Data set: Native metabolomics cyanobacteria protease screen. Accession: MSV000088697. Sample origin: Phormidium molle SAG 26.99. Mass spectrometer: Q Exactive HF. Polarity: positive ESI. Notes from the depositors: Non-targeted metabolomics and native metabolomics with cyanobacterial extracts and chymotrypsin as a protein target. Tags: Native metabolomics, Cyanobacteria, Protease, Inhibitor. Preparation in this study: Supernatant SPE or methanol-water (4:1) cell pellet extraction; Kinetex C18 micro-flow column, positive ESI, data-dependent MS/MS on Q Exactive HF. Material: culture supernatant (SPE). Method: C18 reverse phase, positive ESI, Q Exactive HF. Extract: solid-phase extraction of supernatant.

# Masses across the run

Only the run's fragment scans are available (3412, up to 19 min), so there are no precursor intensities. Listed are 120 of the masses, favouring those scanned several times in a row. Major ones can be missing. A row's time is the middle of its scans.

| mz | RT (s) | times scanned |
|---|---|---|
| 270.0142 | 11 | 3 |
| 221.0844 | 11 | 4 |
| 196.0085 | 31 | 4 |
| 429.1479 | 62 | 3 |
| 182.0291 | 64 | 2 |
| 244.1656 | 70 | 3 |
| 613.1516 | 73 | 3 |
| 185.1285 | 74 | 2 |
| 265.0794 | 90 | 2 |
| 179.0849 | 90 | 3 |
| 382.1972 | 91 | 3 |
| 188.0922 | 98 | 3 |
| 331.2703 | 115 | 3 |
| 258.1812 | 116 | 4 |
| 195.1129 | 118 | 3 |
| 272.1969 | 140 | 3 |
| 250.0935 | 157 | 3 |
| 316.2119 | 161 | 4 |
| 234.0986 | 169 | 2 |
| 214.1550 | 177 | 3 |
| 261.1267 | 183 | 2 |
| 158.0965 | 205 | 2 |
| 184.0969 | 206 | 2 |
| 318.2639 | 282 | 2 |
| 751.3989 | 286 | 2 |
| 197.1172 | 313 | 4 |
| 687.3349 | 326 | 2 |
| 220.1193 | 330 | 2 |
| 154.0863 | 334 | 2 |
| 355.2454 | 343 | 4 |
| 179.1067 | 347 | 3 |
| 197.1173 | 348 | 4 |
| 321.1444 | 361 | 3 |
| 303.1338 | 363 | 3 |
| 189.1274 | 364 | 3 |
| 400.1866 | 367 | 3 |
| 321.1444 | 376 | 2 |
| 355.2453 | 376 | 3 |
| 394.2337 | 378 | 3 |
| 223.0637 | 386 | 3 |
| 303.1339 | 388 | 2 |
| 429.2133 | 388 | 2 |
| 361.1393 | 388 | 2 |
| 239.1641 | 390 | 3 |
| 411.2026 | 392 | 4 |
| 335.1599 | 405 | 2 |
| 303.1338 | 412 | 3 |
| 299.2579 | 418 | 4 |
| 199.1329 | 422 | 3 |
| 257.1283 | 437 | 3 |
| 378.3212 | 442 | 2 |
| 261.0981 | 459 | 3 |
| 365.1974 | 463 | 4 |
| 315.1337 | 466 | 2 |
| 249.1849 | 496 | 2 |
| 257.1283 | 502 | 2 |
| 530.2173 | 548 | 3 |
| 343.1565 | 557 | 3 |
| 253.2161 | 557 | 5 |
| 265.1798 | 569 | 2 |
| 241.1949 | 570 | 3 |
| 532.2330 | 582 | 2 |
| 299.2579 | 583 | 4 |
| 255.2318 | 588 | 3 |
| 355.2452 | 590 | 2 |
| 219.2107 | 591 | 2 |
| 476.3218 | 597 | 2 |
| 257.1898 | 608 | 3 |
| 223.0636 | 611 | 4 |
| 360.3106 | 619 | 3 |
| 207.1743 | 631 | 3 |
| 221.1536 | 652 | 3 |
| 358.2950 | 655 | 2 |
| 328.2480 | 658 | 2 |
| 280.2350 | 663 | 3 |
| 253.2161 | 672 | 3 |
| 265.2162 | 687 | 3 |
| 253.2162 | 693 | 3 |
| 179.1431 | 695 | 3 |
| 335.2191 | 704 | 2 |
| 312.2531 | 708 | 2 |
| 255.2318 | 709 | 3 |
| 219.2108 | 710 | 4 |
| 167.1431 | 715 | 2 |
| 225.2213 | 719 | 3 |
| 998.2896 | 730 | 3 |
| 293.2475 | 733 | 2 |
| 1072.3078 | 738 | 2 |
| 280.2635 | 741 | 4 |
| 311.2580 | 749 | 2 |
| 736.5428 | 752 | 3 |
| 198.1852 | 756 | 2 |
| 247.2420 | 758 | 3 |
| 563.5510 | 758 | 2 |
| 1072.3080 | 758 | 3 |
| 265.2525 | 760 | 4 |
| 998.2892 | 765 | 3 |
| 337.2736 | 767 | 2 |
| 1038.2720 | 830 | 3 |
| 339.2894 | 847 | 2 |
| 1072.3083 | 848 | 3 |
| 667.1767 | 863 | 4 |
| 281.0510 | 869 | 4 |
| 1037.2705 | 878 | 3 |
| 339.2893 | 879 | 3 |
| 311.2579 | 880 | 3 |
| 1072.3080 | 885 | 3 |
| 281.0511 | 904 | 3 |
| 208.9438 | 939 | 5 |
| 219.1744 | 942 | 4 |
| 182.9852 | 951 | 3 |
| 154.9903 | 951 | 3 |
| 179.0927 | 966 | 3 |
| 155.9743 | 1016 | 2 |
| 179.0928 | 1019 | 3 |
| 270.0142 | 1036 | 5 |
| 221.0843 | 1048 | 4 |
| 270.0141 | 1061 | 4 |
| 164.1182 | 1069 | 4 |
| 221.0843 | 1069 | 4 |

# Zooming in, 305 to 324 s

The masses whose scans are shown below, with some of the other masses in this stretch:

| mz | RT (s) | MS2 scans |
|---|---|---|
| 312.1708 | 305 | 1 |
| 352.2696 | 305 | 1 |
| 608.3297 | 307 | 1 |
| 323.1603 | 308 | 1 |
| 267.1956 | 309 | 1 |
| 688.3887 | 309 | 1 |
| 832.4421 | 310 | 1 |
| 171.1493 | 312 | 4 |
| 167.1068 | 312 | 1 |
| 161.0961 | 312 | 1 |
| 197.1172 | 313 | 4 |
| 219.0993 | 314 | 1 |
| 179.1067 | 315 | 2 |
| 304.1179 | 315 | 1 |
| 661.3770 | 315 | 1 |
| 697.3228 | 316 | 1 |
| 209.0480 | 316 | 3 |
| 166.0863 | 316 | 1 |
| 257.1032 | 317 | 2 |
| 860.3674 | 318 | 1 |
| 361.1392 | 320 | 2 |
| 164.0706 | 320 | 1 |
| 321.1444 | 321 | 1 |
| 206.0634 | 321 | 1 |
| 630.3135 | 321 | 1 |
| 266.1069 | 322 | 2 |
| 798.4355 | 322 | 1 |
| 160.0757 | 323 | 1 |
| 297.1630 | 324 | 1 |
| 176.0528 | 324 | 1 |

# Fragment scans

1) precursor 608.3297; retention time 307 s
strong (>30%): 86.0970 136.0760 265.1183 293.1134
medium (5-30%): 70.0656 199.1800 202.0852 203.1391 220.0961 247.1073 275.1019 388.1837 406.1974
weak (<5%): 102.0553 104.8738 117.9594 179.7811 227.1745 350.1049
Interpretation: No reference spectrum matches. Formula: undetermined. Small ions: 136.0760 C8H10NO+, 86.0970 C5H12N+, 70.0656 C4H8N+. Possible markers: 136.0760 (tyrosine immonium), 86.0970 (leucine or isoleucine immonium).

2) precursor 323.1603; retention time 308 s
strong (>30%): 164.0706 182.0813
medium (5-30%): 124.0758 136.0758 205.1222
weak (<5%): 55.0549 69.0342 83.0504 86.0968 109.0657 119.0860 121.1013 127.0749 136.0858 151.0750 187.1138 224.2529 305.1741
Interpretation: Best ion formula, uncertain: C16H23N2O5+. Estimated probability 0.51.
Annotated peaks:
- 124.0758: C7H10NO+
- 136.0758: C8H10NO+
- 164.0706: C9H10NO2+
- 182.0813: C9H12NO3+
- 205.1222: C13H17O2+

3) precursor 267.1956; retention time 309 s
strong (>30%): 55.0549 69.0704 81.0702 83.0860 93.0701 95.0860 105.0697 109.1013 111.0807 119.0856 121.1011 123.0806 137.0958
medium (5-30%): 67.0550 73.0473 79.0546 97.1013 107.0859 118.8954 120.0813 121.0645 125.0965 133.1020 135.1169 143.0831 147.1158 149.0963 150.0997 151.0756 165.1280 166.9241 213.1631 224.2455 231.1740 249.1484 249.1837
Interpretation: Level 4: C16H27O3+.
Annotated peaks:
- 55.0549: C4H7+
- 67.0550: C5H7+
- 69.0704: C5H9+
- 79.0546: C6H7+
- 81.0702: C6H9+
- 83.0860: C6H11+
- 93.0701: C7H9+
- 95.0860: C7H11+
- 97.1013: C7H13+
- 105.0697: C8H9+
- 107.0859: C8H11+
- 109.1013: C8H13+
- 111.0807: C7H11O+
- 119.0856: C9H11+
- 121.0645: C8H9O+
- 121.1011: C9H13+
- 123.0806: C8H11O+
- 125.0965: C8H13O+
- 133.1020: C10H13+
- 135.1169: C10H15+
- 137.0958: C9H13O+
- 149.0963: C10H13O+
- 151.0756: C9H11O2+
- 165.1280: C11H17O+
- 231.1740: C16H23O+ loss of 2 H2O

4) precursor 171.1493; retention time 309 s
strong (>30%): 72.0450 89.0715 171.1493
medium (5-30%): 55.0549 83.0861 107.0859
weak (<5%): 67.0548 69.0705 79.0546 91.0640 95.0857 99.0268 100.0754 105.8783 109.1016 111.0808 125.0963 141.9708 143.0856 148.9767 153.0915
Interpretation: Likely formula C9H18N2O ([M+H]+, ion C9H19N2O+). Estimated probability 0.89.
Possible structures for C9H18N2O [M+H]+ (probability):
- 3-Cyclohexyl-1,1-dimethylurea, CN(C)C(=O)NC1CCCCC1, p=28%
- something else, p=72%
Annotated peaks:
- 55.0549: C4H7+
- 72.0450: C3H6NO+ loss of C6H13N
- 83.0861: C6H11+ loss of C3H8N2O
- 89.0715: C3H9N2O+ loss of C6H10
- 107.0859: C8H11+
- 171.1493: C9H19N2O+ precursor

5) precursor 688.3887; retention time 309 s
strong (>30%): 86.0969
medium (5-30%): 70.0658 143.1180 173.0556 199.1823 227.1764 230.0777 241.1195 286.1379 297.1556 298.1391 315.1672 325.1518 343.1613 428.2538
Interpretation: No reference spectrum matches. Formula: undetermined. Small ions: 143.1180 C7H15N2O+, 86.0969 C5H12N+. Possible markers: 86.0969 (leucine or isoleucine immonium).

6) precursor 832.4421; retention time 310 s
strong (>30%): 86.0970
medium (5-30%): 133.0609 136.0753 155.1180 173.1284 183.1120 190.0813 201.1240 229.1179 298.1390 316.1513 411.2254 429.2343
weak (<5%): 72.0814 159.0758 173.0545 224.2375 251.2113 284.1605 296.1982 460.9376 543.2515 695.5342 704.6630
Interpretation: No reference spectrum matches. Formula: undetermined. Small ions: 155.1180 C8H15N2O+, 86.0970 C5H12N+. Possible markers: 86.0970 (leucine or isoleucine immonium).

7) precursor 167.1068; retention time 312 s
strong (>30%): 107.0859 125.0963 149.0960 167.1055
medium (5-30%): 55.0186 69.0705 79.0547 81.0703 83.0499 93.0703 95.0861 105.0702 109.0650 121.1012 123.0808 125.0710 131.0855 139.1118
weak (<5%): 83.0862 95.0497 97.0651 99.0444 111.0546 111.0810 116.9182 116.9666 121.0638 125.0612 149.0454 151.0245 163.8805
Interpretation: The ion is C10H15O2+. Estimated probability 1.00.
Annotated peaks:
- 55.0186: C3H3O+
- 69.0705: C5H9+ loss of C5H6O2
- 79.0547: C6H7+ loss of C4H8O2
- 81.0703: C6H9+ loss of C4H6O2
- 83.0499: C5H7O+ loss of C5H8O
- 93.0703: C7H9+ loss of C3H6O2
- 95.0497: C6H7O+ loss of C4H8O
- 95.0861: C7H11+ loss of C3H4O2
- 97.0651: C6H9O+ loss of C4H6O
- 99.0444: C5H7O2+ loss of C5H8
- 105.0702: C8H9+ loss of C2H6O2
- 107.0859: C8H11+ loss of C2H4O2
- 109.0650: C7H9O+ loss of C3H6O
- 121.1012: C9H13+ loss of CH2O2
- 123.0808: C8H11O+ loss of C2H4O
- 125.0963: C8H13O+ loss of C2H2O
- 131.0855: C10H11+ loss of 2 H2O
- 139.1118: C9H15O+ loss of CO
- 149.0960: C10H13O+ loss of H2O
- 167.1055: C10H15O2+ precursor

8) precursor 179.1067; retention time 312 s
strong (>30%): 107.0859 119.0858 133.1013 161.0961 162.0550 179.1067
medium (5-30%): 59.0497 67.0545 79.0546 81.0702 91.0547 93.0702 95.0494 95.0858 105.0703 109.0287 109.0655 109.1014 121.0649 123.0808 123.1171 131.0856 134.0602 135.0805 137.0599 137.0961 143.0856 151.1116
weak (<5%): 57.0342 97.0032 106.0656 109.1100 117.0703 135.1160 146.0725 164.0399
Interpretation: The ion is C11H15O2+. Estimated probability 1.00.
Annotated peaks:
- 57.0342: C3H5O+
- 59.0497: C3H7O+
- 67.0545: C5H7+
- 79.0546: C6H7+
- 81.0702: C6H9+ loss of C5H6O2
- 91.0547: C7H7+ loss of C4H8O2
- 93.0702: C7H9+ loss of C4H6O2
- 95.0494: C6H7O+ loss of C5H8O
- 95.0858: C7H11+ loss of C4H4O2
- 105.0703: C8H9+ loss of C3H6O2
- 107.0859: C8H11+ loss of C3H4O2
- 109.0287: C6H5O2+ loss of C5H10
- 109.0655: C7H9O+ loss of C4H6O
- 109.1014: C8H13+ loss of C3H2O2
- 117.0703: C9H9+ loss of C2H6O2
- 119.0858: C9H11+ loss of C2H4O2
- 121.0649: C8H9O+ loss of C3H6O
- 123.0808: C8H11O+ loss of C3H4O
- 123.1171: C9H15+ loss of C2O2
- 131.0856: C10H11+ loss of CH4O2
- 133.1013: C10H13+ loss of CH2O2
- 135.0805: C9H11O+ loss of C2H4O
- 137.0599: C8H9O2+ loss of C3H6
- 137.0961: C9H13O+ loss of C2H2O
- 143.0856: C11H11+ loss of 2 H2O
- 151.1116: C10H15O+ loss of CO
- 161.0961: C11H13O+ loss of H2O
- 179.1067: C11H15O2+ precursor

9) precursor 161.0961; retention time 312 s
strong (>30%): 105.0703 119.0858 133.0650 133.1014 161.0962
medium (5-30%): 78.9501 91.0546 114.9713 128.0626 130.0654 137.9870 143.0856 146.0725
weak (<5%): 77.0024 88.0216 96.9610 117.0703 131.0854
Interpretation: The ion is C11H13O+. May be an in-source fragment. Estimated probability 1.00.
Annotated peaks:
- 91.0546: C7H7+ loss of C4H6O
- 105.0703: C8H9+ loss of C3H4O
- 117.0703: C9H9+ loss of C2H4O
- 119.0858: C9H11+ loss of C2H2O
- 128.0626: C10H8+•
- 131.0854: C10H11+ loss of CH2O
- 133.0650: C9H9O+ loss of C2H4
- 133.1014: C10H13+ loss of CO
- 143.0856: C11H11+ loss of H2O
- 146.0725: C10H10O+•
- 161.0962: C11H13O+ precursor

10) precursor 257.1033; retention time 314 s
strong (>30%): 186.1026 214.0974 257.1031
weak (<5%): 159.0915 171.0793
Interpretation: [M+H]+ of C13H12N4O2, probably Lumiflavin, Cc1cc2nc3c(O)nc(=O)nc-3n(C)c2cc1C. Estimated probability 0.82. Class: Pteridines and derivatives.
Possible structures for C13H12N4O2 [M+H]+ (probability):
- Lumiflavin, Cc1cc2nc3c(O)nc(=O)nc-3n(C)c2cc1C, p=82%
- something else, p=18%
Annotated peaks:
- 186.1026: C11H12N3+ loss of C2HNO2
- 214.0974: C12H12N3O+ loss of HNCO
- 257.1031: C13H13N4O2+ precursor

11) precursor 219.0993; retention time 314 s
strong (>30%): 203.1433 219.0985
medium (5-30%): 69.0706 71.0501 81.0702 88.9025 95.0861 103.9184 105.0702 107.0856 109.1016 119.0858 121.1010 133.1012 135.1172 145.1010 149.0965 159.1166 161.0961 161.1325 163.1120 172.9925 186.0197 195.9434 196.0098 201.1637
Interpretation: The ion is C11H16NaO3+. Another ion of the same compound would help confirm this. Estimated probability 0.98.
Annotated peaks:
- 69.0706: C5H9+
- 71.0501: C4H7O+
- 81.0702: C6H9+
- 95.0861: C7H11+
- 105.0702: C8H9+
- 107.0856: C8H11+
- 109.1016: C8H13+
- 119.0858: C9H11+
- 121.1010: C9H13+ loss of C2H3NaO3
- 133.1012: C10H13+ loss of CH3NaO3
- 135.1172: C10H15+ loss of CHNaO3
- 145.1010: C11H13+
- 149.0965: C10H13O+ loss of CH3NaO2
- 161.0961: C11H13O+
- 219.0985: C11H16NaO3+ precursor

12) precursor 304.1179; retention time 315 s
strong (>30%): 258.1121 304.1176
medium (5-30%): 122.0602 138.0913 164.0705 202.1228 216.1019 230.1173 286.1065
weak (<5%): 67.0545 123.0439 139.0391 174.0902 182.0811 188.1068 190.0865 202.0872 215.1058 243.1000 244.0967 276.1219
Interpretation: Likely formula C16H17NO5 ([M+H]+, ion C16H18NO5+).

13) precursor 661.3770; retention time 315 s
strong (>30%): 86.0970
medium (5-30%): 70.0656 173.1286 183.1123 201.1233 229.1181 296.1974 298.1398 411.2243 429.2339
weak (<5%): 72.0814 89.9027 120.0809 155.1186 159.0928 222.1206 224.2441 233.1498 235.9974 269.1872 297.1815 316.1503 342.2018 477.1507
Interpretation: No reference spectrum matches. Tentative formulas, best first: C29H53N6O11+ 0.23. Small ions: 173.1286 C8H17N2O2+, 86.0970 C5H12N+, 70.0656 C4H8N+. Possible markers: 86.0970 (leucine or isoleucine immonium).

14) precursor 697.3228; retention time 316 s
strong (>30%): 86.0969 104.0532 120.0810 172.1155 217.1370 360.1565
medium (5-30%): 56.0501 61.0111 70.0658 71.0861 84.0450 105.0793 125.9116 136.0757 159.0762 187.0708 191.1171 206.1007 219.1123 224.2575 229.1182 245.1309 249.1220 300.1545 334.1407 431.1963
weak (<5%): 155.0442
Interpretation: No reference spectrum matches. Formula: undetermined. Small ions: 136.0757 C8H10NO+, 120.0810 C8H10N+, 86.0969 C5H12N+, 84.0450 C4H6NO+, 71.0861 C5H11+, 70.0658 C4H8N+, 56.0501 C3H6N+. Possible markers: 120.0810 (phenylalanine immonium), 86.0969 (leucine or isoleucine immonium).

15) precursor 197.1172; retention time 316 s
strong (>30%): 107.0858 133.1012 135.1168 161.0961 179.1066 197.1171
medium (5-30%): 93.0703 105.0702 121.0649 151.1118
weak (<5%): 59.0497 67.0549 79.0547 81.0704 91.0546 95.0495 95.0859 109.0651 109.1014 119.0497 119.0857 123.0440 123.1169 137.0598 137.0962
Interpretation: [M+H]+ of Loliolide (C11H16O3); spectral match. CC1(C)CC(O)CC2(C)OC(=O)C=C12 Isomers are not excluded. (Organoheterocyclic compounds / Benzofurans).
Annotated peaks:
- 79.0547: C6H7+
- 81.0704: C6H9+
- 91.0546: C7H7+
- 93.0703: C7H9+
- 95.0495: C6H7O+
- 95.0859: C7H11+
- 105.0702: C8H9+ loss of C3H8O3
- 107.0858: C8H11+ loss of C3H6O3
- 109.0651: C7H9O+ loss of C4H8O2
- 109.1014: C8H13+ loss of C3H4O3
- 119.0497: C8H7O+
- 119.0857: C9H11+ loss of C2H6O3
- 121.0649: C8H9O+ loss of C3H8O2
- 123.0440: C7H7O2+ loss of C4H10O
- 123.1169: C9H15+ loss of C2H2O3
- 133.1012: C10H13+ loss of CH2O2 + H2O
- 135.1168: C10H15+ loss of CH2O3
- 137.0598: C8H9O2+ loss of C3H8O
- 137.0962: C9H13O+ loss of C2H4O2
- 151.1118: C10H15O+ loss of CH2O2
- 161.0961: C11H13O+ loss of 2 H2O
- 179.1066: C11H15O2+ loss of H2O
- 197.1171: C11H17O3+ precursor

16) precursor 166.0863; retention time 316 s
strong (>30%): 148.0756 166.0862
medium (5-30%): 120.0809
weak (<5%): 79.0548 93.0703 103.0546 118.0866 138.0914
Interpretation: Likely formula C9H11NO2 ([M+H]+, ion C9H12NO2+). Estimated probability 0.91.
Annotated peaks:
- 120.0809: C8H10N+ loss of CH2O2
- 148.0756: C9H10NO+ loss of H2O
- 166.0862: C9H12NO2+ precursor

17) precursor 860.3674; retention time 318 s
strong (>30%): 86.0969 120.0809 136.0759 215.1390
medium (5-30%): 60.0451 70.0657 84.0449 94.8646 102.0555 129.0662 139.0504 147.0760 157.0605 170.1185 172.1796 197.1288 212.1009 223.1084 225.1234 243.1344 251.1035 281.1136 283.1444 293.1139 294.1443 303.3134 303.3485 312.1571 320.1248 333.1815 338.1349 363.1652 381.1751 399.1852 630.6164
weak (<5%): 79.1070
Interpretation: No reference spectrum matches. Formula: undetermined. Small ions: 170.1185 C9H16NO2+, 139.0504 C6H7N2O2+, 136.0759 C8H10NO+, 129.0662 C5H9N2O2+, 120.0809 C8H10N+, 102.0555 C4H8NO2+, 86.0969 C5H12N+, 84.0449 C4H6NO+, 70.0657 C4H8N+. Possible markers: 136.0759 (tyrosine immonium), 120.0809 (phenylalanine immonium), 86.0969 (leucine or isoleucine immonium).

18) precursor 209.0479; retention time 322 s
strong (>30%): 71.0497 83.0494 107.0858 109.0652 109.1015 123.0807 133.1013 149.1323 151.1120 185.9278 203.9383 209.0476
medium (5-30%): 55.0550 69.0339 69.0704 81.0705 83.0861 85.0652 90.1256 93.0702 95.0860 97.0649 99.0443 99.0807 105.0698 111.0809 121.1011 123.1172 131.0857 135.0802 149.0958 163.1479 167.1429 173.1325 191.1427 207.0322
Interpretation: Likely inorganic or metal-containing ion. This scan alone may not settle the call. Estimated probability 0.78.

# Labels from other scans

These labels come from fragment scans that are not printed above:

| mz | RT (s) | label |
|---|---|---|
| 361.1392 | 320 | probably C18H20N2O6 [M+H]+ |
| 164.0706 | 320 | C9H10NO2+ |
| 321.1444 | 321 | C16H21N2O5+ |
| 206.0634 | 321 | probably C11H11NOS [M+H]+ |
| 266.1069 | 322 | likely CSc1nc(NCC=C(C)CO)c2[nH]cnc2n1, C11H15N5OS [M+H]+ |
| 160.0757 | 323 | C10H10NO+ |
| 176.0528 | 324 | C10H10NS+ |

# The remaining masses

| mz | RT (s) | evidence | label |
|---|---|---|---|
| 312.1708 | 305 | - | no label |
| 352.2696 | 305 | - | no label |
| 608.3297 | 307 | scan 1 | no label |
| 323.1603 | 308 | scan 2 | tentatively C16H23N2O5+ |
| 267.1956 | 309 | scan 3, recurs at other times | C16H27O3+ (perhaps background, or a peak's tail) |
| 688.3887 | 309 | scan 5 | no label |
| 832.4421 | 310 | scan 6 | no label |
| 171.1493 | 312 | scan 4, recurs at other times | probably C9H18N2O [M+H]+ (perhaps background, or a peak's tail) |
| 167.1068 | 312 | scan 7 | C10H15O2+ |
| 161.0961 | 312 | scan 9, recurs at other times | C11H13O+ (perhaps background, or a peak's tail) |
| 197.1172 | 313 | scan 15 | putatively Loliolide, C11H16O3 [M+H]+ |
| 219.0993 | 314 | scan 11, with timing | probably [M+Na]+ of the molecule that gives 197.1172 (putatively Loliolide) |
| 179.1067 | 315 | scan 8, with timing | probably [M+H-H2O]+ of the molecule that gives 197.1172 (putatively Loliolide) |
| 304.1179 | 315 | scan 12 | probably C16H17NO5 [M+H]+ |
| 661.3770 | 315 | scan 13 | no label |
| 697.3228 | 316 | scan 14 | no label |
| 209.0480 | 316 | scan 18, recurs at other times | probably an inorganic or metal-containing ion (perhaps background, or a peak's tail) |
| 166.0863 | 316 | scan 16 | probably C9H11NO2 [M+H]+ |
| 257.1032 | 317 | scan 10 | likely Lumiflavin, C13H12N4O2 [M+H]+ |
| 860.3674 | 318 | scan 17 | no label |
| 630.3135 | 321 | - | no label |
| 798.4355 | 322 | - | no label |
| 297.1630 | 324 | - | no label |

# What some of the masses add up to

- At 313 s, 3 masses probably come from one molecule, putatively Loliolide (C11H16O3): 197.1172 [M+H]+, 219.0993 [M+Na]+ and 179.1067 [M+H-H2O]+.